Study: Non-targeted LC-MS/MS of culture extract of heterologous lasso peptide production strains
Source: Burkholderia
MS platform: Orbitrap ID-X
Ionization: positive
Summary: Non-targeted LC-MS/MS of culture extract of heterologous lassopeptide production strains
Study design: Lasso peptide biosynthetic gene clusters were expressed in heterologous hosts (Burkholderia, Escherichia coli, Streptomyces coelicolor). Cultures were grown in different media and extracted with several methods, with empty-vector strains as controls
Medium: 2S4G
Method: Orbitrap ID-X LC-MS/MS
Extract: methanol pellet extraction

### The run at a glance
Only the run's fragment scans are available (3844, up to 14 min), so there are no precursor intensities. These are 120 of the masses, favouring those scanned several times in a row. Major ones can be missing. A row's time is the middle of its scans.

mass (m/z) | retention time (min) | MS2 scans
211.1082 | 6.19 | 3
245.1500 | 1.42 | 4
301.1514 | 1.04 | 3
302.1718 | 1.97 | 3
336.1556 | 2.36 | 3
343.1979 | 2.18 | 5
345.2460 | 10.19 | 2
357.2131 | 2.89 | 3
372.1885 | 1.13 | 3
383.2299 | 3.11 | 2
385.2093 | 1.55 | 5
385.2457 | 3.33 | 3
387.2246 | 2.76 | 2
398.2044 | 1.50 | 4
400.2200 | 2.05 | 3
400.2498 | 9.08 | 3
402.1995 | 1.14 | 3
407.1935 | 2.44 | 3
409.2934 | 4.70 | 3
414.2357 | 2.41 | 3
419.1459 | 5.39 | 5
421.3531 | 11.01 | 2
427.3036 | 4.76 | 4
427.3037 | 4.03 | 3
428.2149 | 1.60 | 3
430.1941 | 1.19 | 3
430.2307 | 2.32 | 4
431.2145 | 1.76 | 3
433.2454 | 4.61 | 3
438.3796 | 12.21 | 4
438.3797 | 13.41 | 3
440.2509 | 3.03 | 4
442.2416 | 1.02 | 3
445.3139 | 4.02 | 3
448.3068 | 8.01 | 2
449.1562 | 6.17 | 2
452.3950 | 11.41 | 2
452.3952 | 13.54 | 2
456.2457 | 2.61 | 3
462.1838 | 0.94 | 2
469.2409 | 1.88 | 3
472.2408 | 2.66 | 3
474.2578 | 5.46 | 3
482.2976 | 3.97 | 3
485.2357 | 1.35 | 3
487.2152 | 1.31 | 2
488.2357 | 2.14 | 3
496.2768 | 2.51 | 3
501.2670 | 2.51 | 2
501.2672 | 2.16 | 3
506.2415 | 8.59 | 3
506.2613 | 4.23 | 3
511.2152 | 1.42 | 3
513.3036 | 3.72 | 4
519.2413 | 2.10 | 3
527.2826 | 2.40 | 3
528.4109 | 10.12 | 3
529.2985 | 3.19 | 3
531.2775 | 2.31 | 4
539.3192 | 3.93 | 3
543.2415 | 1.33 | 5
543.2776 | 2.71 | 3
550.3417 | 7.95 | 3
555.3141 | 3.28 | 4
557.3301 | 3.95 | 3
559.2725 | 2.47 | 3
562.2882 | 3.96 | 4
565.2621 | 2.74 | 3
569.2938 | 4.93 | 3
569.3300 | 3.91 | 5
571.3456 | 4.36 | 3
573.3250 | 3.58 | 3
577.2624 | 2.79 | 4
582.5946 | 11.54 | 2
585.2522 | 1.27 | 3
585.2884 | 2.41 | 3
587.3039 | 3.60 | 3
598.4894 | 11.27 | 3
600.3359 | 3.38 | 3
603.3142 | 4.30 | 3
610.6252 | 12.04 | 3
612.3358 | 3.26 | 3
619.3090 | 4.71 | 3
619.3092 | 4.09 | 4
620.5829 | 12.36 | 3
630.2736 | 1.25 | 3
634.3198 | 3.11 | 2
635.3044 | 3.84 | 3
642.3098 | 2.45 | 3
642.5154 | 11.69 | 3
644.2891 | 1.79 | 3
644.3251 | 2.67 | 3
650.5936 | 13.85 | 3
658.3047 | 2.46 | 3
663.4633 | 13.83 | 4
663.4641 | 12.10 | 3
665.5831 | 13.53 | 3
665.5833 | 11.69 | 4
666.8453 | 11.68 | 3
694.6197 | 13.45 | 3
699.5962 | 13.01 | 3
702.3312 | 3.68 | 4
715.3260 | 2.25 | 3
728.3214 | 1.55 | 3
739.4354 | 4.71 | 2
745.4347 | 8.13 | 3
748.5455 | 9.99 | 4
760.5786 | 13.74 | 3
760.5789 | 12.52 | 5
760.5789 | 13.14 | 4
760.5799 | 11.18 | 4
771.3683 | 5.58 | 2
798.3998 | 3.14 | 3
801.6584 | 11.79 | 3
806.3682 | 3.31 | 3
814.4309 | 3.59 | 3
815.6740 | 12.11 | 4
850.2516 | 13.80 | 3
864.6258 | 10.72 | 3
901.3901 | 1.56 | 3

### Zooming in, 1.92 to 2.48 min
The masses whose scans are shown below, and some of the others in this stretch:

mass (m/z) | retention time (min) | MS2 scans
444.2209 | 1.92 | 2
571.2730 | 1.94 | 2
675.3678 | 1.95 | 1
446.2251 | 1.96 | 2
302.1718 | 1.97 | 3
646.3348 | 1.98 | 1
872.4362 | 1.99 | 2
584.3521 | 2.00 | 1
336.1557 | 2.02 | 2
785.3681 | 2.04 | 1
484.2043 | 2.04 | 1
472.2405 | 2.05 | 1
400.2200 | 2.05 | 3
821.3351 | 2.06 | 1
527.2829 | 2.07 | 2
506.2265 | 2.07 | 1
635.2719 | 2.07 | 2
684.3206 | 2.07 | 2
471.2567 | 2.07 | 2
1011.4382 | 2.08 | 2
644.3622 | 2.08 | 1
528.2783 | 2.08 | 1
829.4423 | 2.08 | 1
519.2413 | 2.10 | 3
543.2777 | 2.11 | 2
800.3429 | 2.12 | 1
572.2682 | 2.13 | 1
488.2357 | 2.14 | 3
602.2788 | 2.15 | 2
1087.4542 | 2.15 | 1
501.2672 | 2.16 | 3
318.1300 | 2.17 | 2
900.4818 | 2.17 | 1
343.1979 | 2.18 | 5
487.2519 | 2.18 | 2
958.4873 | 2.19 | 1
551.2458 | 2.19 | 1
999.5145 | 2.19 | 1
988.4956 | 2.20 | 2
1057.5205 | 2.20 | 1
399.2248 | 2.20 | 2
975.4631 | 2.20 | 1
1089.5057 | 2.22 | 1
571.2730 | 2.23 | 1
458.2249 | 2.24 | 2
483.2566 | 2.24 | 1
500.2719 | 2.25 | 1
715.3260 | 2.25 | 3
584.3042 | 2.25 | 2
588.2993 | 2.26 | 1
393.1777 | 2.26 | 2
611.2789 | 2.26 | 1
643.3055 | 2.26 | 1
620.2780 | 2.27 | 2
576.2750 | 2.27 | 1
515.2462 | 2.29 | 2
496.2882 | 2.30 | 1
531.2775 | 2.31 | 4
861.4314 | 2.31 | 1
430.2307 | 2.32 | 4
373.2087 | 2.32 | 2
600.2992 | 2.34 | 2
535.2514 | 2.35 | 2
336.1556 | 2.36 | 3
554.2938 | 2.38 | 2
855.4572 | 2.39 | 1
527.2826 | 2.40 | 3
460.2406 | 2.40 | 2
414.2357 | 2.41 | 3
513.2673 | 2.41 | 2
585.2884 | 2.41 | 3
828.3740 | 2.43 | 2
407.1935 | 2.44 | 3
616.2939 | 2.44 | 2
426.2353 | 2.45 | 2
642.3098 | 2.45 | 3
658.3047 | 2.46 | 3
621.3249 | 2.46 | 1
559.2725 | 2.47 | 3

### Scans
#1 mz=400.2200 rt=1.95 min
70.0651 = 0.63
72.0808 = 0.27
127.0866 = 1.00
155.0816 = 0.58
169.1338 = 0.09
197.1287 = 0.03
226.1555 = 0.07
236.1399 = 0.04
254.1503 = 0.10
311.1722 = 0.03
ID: Ion C17H30N5O6+, likely [M+H]+ of C17H29N5O6; structure open. Estimated probability 1.00. Class: Polypeptides.
Possible structures for C17H29N5O6 [M+H]+ (probability):
  CC(NC(=O)CNC(=O)C(NC(=O)C1CCCN1C(=O)CN)C(C)C)C(=O)O (in silico), p=0.15
  CC(C)C(NC(=O)C1CCCN1C(=O)CN)C(=O)NC(CCC(N)=O)C(=O)O (in silico), p=0.03
  none of these, p=0.82
Fragment ions:
  254.1503 = C12H20N3O3+
  226.1555 = C11H20N3O2+
  169.1338 = C9H17N2O+
  155.0816 = C7H11N2O2+
  127.0866 = C6H11N2O+
  72.0808 = C4H10N+
  70.0651 = C4H8N+

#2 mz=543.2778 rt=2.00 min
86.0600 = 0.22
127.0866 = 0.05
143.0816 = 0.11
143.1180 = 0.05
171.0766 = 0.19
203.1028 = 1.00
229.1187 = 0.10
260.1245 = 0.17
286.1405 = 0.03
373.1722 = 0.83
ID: Ion C23H39N6O9+, likely [M+H]+ of C23H38N6O9; structure open. Estimated probability 0.92.
Fragment ions:
  373.1722 = C15H25N4O7+
  260.1245 = C10H18N3O5+
  229.1187 = C10H17N2O4+
  203.1028 = C8H15N2O4+
  171.0766 = C7H11N2O3+
  143.1180 = C7H15N2O+
  143.0816 = C6H11N2O2+
  127.0866 = C6H11N2O+
  86.0600 = C4H8NO+

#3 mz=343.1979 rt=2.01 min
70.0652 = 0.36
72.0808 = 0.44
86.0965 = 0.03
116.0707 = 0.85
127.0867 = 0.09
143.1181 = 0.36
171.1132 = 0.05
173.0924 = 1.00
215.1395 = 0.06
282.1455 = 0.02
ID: Ion C15H27N4O5+, likely [M+H]+ of C15H26N4O5; structure open. Estimated probability 0.95. Class: Polypeptides.
Fragment ions:
  215.1395 = C10H19N2O3+
  173.0924 = C7H13N2O3+
  171.1132 = C8H15N2O2+
  143.1181 = C7H15N2O+
  127.0867 = C6H11N2O+
  116.0707 = C5H10NO2+
  72.0808 = C4H10N+
  70.0652 = C4H8N+

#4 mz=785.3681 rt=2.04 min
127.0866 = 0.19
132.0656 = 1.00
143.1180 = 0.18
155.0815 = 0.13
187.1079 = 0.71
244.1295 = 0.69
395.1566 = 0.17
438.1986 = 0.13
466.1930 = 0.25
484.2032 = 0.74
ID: Fragments with one fitting formula: 155.0815 C7H11N2O2+, 143.1180 C7H15N2O+, 132.0656 C5H10NO3+, 127.0866 C6H11N2O+. Formula: undetermined. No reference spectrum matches.

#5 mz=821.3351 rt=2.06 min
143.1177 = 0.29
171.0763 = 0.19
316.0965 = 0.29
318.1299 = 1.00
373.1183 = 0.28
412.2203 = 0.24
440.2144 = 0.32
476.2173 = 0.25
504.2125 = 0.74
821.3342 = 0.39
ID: Fragments with one fitting formula: 171.0763 C7H11N2O3+, 143.1177 C7H15N2O+. Formula: undetermined. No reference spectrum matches.

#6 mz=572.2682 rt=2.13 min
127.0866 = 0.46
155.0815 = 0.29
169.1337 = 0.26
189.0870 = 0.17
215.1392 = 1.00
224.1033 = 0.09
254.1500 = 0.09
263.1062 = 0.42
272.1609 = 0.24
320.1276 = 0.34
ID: Fragments with one fitting formula: 169.1337 C9H17N2O+, 155.0815 C7H11N2O2+, 127.0866 C6H11N2O+. Formula: undetermined. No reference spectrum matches.

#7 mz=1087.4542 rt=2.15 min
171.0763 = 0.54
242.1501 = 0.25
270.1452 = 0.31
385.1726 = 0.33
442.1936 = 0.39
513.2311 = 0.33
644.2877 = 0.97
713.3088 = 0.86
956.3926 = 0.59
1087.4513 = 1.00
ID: Fragments with one fitting formula: 171.0763 C7H11N2O3+. Formula: undetermined. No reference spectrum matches.

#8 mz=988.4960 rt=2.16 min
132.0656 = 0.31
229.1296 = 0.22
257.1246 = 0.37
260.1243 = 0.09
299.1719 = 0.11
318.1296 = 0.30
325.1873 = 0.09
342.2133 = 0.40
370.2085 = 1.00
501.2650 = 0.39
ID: Fragments with one fitting formula: 132.0656 C5H10NO3+. Formula: undetermined. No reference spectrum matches.

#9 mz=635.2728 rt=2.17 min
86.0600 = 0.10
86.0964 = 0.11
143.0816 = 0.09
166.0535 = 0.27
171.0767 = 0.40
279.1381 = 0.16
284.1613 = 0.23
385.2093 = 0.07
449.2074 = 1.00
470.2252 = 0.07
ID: Fragments with one fitting formula: 171.0767 C7H11N2O3+, 143.0816 C6H11N2O2+, 86.0964 C5H12N+, 86.0600 C4H8NO+. Ranked ion formulas (unconfirmed): C34H43N4O4S2+, score 0.08. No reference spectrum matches.

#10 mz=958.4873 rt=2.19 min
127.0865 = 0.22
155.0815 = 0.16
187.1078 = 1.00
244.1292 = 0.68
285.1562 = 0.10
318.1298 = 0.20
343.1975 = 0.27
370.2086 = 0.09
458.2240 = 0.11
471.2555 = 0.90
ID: Fragments with one fitting formula: 155.0815 C7H11N2O2+, 127.0865 C6H11N2O+. Formula: undetermined. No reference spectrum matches.

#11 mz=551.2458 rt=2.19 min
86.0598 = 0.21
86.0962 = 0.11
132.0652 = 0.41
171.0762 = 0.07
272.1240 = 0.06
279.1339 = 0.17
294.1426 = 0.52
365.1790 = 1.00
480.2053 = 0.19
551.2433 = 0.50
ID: Ion C22H36N6NaO9+, likely [M+Na]+ of C22H36N6O9; structure open. Estimated probability 0.83. Class: Polypeptides. This ion alone may not settle the call.
Fragment ions:
  551.2433 = precursor
  480.2053 = C19H31N5NaO8+
  294.1426 = C12H21N3NaO4+
  272.1240 = C11H18N3O5+
  171.0762 = C7H11N2O3+
  132.0652 = C5H10NO3+
  86.0962 = C5H12N+
  86.0598 = C4H8NO+

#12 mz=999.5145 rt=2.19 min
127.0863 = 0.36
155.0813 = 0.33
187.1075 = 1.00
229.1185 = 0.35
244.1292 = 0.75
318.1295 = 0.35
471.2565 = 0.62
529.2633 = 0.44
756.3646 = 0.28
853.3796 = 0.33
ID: Fragments with one fitting formula: 155.0813 C7H11N2O2+, 127.0863 C6H11N2O+. Formula: undetermined. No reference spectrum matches.

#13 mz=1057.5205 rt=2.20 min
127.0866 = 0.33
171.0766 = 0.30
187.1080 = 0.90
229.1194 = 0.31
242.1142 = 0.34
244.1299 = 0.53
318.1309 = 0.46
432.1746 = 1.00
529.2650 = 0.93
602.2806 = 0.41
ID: Comes out with scan 11, and together they fit one molecule, C22H36N6O9, as [M+Na]+ there and [2M+H]+ here. That would make the ion C44H73N12O18+.
Fragment ions:
  229.1194 = C11H13N6+
  187.1080 = C8H15N2O3+
  171.0766 = C7H11N2O3+
  127.0866 = C6H11N2O+

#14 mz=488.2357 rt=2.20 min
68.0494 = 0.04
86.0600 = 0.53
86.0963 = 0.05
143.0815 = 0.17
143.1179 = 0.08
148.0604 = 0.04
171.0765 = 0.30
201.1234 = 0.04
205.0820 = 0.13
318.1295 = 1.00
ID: Tentatively CC(C)CC(NC(=O)CN)C(=O)N1CC(O)CC1C(=O)NCC(=O)NC(CCC(=O)O)C(=O)O or a related isomer (C20H33N5O9, [M+H]+). Estimated probability 0.52. Class: Carboxylic acids and derivatives.
Possible structures for C20H33N5O9 [M+H]+ (probability):
  CC(C)CC(NC(=O)CN)C(=O)N1CC(O)CC1C(=O)NCC(=O)NC(CCC(=O)O)C(=O)O, p=0.41
  CCC(C)C(NC(=O)CN)C(=O)N1CC(O)CC1C(=O)NCC(=O)NC(CCC(=O)O)C(=O)O (in silico), p=0.04
  none of these, p=0.55
Fragment ions:
  318.1295 = C12H20N3O7+
  205.0820 = C7H13N2O5+
  171.0765 = C7H11N2O3+
  148.0604 = C5H10NO4+
  143.1179 = C7H15N2O+
  143.0815 = C6H11N2O2+
  86.0963 = C5H12N+
  86.0600 = C4H8NO+

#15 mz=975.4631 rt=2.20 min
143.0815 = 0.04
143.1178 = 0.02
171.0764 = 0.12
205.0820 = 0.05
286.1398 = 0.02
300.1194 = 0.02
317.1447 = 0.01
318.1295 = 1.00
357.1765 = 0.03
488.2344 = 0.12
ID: Elutes with scan 14, and together they fit one molecule, C20H33N5O9, as [M+H]+ there and [2M+H]+ here. The ion is then C40H67N10O18+.
Fragment ions:
  318.1295 = C12H20N3O7+
  205.0820 = C7H13N2O5+
  171.0764 = C7H11N2O3+
  143.0815 = C6H11N2O2+

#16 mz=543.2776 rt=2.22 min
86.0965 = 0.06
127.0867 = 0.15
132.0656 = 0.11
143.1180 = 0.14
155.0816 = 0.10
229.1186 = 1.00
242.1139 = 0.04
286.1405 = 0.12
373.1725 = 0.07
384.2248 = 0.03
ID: Ion formula probably C23H39N6O9+. The call may need more than this one scan. Estimated probability 0.68.
Fragment ions:
  373.1725 = C15H25N4O7+
  286.1405 = C12H20N3O5+
  242.1139 = C10H16N3O4+
  229.1186 = C10H17N2O4+
  155.0816 = C7H11N2O2+
  143.1180 = C7H15N2O+
  132.0656 = C5H10NO3+
  127.0867 = C6H11N2O+
  86.0965 = C5H12N+

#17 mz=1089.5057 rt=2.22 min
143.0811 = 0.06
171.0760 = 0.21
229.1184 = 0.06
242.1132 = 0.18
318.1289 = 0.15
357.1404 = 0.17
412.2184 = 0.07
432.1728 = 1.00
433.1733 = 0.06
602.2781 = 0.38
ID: Fragments with one fitting formula: 171.0760 C7H11N2O3+, 143.0811 C6H11N2O2+. Formula: undetermined. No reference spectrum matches.

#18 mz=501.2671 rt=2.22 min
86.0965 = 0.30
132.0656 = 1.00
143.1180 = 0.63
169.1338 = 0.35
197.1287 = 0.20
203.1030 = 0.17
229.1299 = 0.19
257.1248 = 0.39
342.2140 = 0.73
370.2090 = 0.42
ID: Ion C21H37N6O8+, likely [M+H]+ of C21H36N6O8; structure open. Estimated probability 0.80.
Fragment ions:
  370.2090 = C16H28N5O5+
  342.2140 = C15H28N5O4+
  257.1248 = C10H17N4O4+
  229.1299 = C9H17N4O3+
  203.1030 = C8H15N2O4+
  197.1287 = C10H17N2O2+
  169.1338 = C9H17N2O+
  143.1180 = C7H15N2O+
  132.0656 = C5H10NO3+
  86.0965 = C5H12N+

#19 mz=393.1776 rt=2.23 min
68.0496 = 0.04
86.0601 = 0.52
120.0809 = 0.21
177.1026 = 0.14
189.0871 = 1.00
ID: Ion C18H25N4O6+, likely [M+H]+ of C18H24N4O6; structure open. Estimated probability 1.00. Class: Carboxylic acids and derivatives.
Possible structures for C18H24N4O6 [M+H]+ (probability):
  NC(Cc1ccccc1)C(=O)NCC(=O)N1CC(O)CC1C(=O)NCC(=O)O (in silico), p=0.19
  NCC(=O)NC(Cc1ccccc1)C(=O)N1CC(O)CC1C(=O)NCC(=O)O (in silico), p=0.03
  none of these, p=0.78
Fragment ions:
  189.0871 = C7H13N2O4+
  177.1026 = C10H13N2O+
  120.0809 = C8H10N+
  86.0601 = C4H8NO+

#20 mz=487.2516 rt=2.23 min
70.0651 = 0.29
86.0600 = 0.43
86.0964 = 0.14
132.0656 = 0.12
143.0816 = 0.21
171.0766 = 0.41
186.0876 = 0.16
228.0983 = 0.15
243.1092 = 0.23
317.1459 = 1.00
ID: Ion C20H35N6O8+, likely [M+H]+ of C20H34N6O8; structure open. Estimated probability 0.99.
Fragment ions:
  317.1459 = C12H21N4O6+
  243.1092 = C9H15N4O4+
  228.0983 = C9H14N3O4+
  186.0876 = C7H12N3O3+
  171.0766 = C7H11N2O3+
  143.0816 = C6H11N2O2+
  132.0656 = C5H10NO3+
  86.0964 = C5H12N+
  86.0600 = C4H8NO+
  70.0651 = C4H8N+

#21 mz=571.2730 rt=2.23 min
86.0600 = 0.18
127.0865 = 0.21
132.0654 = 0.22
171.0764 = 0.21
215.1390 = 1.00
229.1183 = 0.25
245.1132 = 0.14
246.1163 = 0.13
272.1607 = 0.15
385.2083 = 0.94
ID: Ion formula probably C24H39N6O10+. A better scan would help confirm this. Estimated probability 0.74.
Fragment ions:
  272.1607 = C12H22N3O4+
  245.1132 = C10H17N2O5+
  229.1183 = C10H17N2O4+
  215.1390 = C10H19N2O3+
  171.0764 = C7H11N2O3+
  132.0654 = C5H10NO3+
  127.0865 = C6H11N2O+
  86.0600 = C4H8NO+

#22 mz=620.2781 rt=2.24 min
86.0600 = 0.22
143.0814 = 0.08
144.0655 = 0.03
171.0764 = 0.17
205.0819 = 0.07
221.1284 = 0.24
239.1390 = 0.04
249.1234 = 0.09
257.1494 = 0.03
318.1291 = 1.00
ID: Fragments with one fitting formula: 171.0764 C7H11N2O3+, 143.0814 C6H11N2O2+, 86.0600 C4H8NO+. Ranked ion formulas (unconfirmed): C25H42N5O13+, score 0.12. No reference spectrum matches.

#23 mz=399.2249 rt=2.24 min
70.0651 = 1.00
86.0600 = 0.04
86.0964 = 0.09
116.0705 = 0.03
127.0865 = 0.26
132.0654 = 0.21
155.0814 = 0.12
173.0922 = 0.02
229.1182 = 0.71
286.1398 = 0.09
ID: Ion formula probably C18H31N4O6+. Estimated probability 0.51.
Fragment ions:
  286.1398 = C12H20N3O5+
  229.1182 = C10H17N2O4+
  155.0814 = C7H11N2O2+
  132.0654 = C5H10NO3+
  127.0865 = C6H11N2O+
  86.0964 = C5H12N+
  86.0600 = C4H8NO+
  70.0651 = C4H8N+

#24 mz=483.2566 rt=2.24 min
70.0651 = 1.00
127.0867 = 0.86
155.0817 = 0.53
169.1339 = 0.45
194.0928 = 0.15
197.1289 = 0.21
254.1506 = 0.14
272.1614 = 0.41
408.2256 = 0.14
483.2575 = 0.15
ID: Ion C21H35N6O7+, likely [M+H]+ of C21H34N6O7; structure open. Estimated probability 0.98. Class: Polypeptides.
Possible structures for C21H34N6O7 [M+H]+ (probability):
  CC(C)C(NC(=O)C1CCCN1C(=O)CNC(=O)C1CCCN1C(=O)CN)C(=O)NCC(=O)O (in silico), p=0.18
  none of these, p=0.82
Fragment ions:
  483.2575 = precursor
  272.1614 = C12H22N3O4+
  254.1506 = C12H20N3O3+
  197.1289 = C10H17N2O2+
  194.0928 = C9H12N3O2+
  169.1339 = C9H17N2O+
  155.0817 = C7H11N2O2+
  127.0867 = C6H11N2O+
  70.0651 = C4H8N+

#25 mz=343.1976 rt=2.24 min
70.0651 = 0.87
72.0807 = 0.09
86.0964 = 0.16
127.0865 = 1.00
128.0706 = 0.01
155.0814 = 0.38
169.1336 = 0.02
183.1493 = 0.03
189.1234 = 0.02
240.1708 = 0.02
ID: Ion C15H27N4O5+, likely [M+H]+ of C15H26N4O5; structure open. Estimated probability 0.98. Class: Polypeptides.
Fragment ions:
  155.0814 = C7H11N2O2+
  127.0865 = C6H11N2O+
  86.0964 = C5H12N+
  72.0807 = C4H10N+
  70.0651 = C4H8N+

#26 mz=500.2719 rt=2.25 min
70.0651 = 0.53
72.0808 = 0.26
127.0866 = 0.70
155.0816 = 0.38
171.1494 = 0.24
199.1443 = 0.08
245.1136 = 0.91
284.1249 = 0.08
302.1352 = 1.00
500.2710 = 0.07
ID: Ion C22H38N5O8+, likely [M+H]+ of C22H37N5O8; structure open. Estimated probability 1.00.
Possible structures for C22H37N5O8 [M+H]+ (probability):
  CC(C)C(N)C(=O)NC(C(=O)NCC(=O)N1CCCC1C(=O)NC(CCC(=O)O)C(=O)O)C(C)C (in silico), p=0.17
  none of these, p=0.83
Fragment ions:
  500.2710 = precursor
  302.1352 = C12H20N3O6+
  284.1249 = C12H18N3O5+
  245.1136 = C10H17N2O5+
  199.1443 = C10H19N2O2+
  171.1494 = C9H19N2O+
  155.0816 = C7H11N2O2+
  127.0866 = C6H11N2O+
  72.0808 = C4H10N+
  70.0651 = C4H8N+

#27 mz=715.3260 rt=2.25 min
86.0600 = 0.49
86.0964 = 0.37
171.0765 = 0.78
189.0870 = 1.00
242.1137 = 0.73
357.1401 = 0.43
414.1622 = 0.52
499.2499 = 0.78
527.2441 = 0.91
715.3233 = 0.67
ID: Fragments with one fitting formula: 171.0765 C7H11N2O3+, 86.0964 C5H12N+, 86.0600 C4H8NO+. Possible markers: 86.0964 (leucine or isoleucine immonium). Ranked ion formulas (unconfirmed): C28H51N4O17+, score 0.44. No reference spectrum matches.

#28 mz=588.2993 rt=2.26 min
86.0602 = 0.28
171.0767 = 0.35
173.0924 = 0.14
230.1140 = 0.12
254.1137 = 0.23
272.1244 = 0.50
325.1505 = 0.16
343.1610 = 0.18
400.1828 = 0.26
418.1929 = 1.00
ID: Ion C24H42N7O10+, likely [M+H]+ of C24H41N7O10; structure open. Estimated probability 0.99. Class: Polypeptides.
Fragment ions:
  418.1929 = C16H28N5O8+
  400.1828 = C16H26N5O7+
  254.1137 = C11H16N3O4+
  173.0924 = C7H13N2O3+
  171.0767 = C7H11N2O3+
  86.0602 = C4H8NO+

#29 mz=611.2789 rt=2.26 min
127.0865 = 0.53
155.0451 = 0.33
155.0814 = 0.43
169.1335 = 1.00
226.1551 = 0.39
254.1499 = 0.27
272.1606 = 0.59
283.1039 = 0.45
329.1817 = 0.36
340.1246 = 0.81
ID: Ion C25H39N8O10+, likely [M+H]+ of C25H38N8O10; structure open. Estimated probability 0.80.
Fragment ions:
  283.1039 = C11H15N4O5+
  272.1606 = C12H22N3O4+
  254.1499 = C12H20N3O3+
  226.1551 = C11H20N3O2+
  169.1335 = C9H17N2O+
  155.0814 = C7H11N2O2+
  155.0451 = C6H7N2O3+
  127.0865 = C6H11N2O+

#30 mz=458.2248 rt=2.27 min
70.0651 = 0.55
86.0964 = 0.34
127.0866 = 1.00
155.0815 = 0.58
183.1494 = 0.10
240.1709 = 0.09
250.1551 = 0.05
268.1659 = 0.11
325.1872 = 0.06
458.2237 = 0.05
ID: Ion C19H32N5O8+, likely [M+H]+ of C19H31N5O8; structure open. Estimated probability 0.92. Class: Polypeptides. A better scan would help confirm this.
Possible structures for C19H31N5O8 [M+H]+ (probability):
  CC(C)C(NC(=O)CNC(=O)C(CCC(=O)O)NC(=O)C1CCCN1C(=O)CN)C(=O)O (in silico), p=0.17
  none of these, p=0.83
Fragment ions:
  458.2237 = precursor
  325.1872 = C15H25N4O4+
  268.1659 = C13H22N3O3+
  250.1551 = C13H20N3O2+
  240.1709 = C12H22N3O2+
  183.1494 = C10H19N2O+
  155.0815 = C7H11N2O2+
  127.0866 = C6H11N2O+
  86.0964 = C5H12N+
  70.0651 = C4H8N+

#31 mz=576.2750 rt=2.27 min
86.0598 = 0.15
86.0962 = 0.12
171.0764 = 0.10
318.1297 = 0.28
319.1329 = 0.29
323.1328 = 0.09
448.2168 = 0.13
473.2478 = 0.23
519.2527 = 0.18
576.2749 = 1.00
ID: Ion C24H39N7NaO8+, likely [M+Na]+ of C24H39N7O8; structure open. Estimated probability 0.89. Class: Polypeptides. A better scan would help confirm this.
Fragment ions:
  576.2749 = precursor
  519.2527 = C22H36N6NaO7+
  473.2478 = C21H34N6NaO5+
  323.1328 = C12H20N4NaO5+
  171.0764 = C7H11N2O3+
  86.0962 = C5H12N+
  86.0598 = C4H8NO+

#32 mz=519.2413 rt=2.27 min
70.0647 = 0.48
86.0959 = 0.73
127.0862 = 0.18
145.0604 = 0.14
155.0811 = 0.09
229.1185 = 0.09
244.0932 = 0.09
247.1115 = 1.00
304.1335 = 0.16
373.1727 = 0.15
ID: Ion C20H35N6O10+, likely [M+H]+ of C20H34N6O10; structure open. A better scan would help confirm this. Estimated probability 0.82.
Fragment ions:
  373.1727 = C15H25N4O7+
  244.0932 = C9H14N3O5+
  229.1185 = C10H17N2O4+
  155.0811 = C7H11N2O2+
  145.0604 = C5H9N2O3+
  127.0862 = C6H11N2O+
  86.0959 = C5H12N+
  70.0647 = C4H8N+

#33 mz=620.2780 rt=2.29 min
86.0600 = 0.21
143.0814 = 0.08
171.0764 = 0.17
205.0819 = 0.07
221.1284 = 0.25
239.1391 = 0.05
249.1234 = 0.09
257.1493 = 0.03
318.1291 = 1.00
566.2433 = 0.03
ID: Fragments with one fitting formula: 171.0764 C7H11N2O3+, 143.0814 C6H11N2O2+, 86.0600 C4H8NO+. Ranked ion formulas (unconfirmed): C25H42N5O13+, score 0.11. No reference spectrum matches.

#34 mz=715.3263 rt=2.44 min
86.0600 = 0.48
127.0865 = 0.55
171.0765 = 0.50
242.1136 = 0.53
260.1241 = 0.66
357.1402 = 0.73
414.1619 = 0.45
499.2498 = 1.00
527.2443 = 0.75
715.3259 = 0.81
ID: Fragments with one fitting formula: 171.0765 C7H11N2O3+, 127.0865 C6H11N2O+, 86.0600 C4H8NO+. Formula: undetermined. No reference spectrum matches.

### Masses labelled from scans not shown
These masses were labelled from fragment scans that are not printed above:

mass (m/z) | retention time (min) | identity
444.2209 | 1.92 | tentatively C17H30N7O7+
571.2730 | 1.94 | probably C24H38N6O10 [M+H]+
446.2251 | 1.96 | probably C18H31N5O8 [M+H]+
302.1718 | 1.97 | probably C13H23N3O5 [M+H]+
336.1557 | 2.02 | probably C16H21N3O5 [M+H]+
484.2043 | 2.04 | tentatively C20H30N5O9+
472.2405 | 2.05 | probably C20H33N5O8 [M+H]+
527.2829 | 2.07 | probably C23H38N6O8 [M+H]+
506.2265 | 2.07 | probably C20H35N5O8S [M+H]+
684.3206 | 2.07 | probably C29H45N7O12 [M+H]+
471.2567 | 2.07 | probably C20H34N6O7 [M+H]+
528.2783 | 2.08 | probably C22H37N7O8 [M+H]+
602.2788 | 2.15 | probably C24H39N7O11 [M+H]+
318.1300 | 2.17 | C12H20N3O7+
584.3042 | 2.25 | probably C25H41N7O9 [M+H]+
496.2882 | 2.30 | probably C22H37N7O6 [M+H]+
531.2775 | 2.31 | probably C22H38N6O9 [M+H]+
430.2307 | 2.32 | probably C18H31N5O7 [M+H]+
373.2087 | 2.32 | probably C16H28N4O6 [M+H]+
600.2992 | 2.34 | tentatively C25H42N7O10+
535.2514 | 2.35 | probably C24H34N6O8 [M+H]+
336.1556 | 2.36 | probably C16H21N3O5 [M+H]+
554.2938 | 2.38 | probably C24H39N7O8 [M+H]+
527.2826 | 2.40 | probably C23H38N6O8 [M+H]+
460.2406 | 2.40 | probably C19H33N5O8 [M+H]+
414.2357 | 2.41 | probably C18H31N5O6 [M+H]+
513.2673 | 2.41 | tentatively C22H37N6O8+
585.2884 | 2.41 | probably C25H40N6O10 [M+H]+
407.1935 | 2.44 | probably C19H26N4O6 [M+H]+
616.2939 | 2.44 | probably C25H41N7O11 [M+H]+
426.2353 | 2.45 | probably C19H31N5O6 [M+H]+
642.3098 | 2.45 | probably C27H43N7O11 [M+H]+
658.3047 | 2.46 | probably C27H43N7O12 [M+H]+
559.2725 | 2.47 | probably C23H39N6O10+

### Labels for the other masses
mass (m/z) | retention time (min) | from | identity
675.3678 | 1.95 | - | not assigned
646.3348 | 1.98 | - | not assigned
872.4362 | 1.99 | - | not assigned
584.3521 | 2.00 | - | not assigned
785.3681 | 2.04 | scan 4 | not assigned
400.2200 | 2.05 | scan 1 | probably C17H29N5O6 [M+H]+
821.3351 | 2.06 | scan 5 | not assigned
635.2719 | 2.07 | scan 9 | not assigned
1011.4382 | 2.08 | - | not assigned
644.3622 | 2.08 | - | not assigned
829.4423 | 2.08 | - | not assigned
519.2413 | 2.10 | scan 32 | probably C20H34N6O10 [M+H]+
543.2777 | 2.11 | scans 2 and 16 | probably C23H38N6O9 [M+H]+
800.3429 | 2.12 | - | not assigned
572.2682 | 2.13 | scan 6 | not assigned
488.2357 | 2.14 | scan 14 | tentatively CC(C)CC(NC(=O)CN)C(=O)N1CC(O)CC1C(=O)NCC(=O)NC(CCC(=O)O)C(=O)O or an isomer, C20H33N5O9 [M+H]+
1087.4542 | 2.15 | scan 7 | not assigned
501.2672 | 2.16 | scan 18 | probably C21H36N6O8 [M+H]+
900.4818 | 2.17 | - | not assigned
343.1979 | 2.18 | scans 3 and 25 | probably C15H26N4O5 [M+H]+
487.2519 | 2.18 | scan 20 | probably C20H34N6O8 [M+H]+
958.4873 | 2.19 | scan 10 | not assigned
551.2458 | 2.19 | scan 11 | probably C22H36N6O9 [M+Na]+
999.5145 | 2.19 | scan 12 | not assigned
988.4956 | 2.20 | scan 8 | not assigned
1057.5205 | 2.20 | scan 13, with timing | probably [2M+H]+ of the molecule that gives 551.2458 (C22H36N6O9)
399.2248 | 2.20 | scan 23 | tentatively C18H31N4O6+
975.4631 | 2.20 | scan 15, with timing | probably [2M+H]+ of the molecule that gives 488.2357 (C20H33N5O9)
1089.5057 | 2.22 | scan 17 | not assigned
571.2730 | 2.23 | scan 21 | tentatively C24H39N6O10+
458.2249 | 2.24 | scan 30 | probably C19H31N5O8 [M+H]+
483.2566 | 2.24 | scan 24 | probably C21H34N6O7 [M+H]+
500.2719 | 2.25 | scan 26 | probably C22H37N5O8 [M+H]+
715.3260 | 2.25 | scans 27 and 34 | not assigned
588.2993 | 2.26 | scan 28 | probably C24H41N7O10 [M+H]+
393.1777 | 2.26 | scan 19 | probably C18H24N4O6 [M+H]+
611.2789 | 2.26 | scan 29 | probably C25H38N8O10 [M+H]+
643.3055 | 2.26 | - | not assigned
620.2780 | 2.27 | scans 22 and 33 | not assigned
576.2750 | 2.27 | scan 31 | probably C24H39N7O8 [M+Na]+
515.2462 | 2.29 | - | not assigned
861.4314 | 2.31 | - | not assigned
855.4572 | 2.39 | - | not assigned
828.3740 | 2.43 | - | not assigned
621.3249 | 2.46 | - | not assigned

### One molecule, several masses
- At 2.14 min, 2 masses probably come from one molecule, tentatively CC(C)CC(NC(=O)CN)C(=O)N1CC(O)CC1C(=O)NCC(=O)NC(CCC(=O)O)C(=O)O or an isomer (C20H33N5O9): 488.2357 [M+H]+ and 975.4631 [2M+H]+.
- At 2.19 min, 2 masses probably come from one molecule, C22H36N6O9: 551.2458 [M+Na]+ and 1057.5205 [2M+H]+.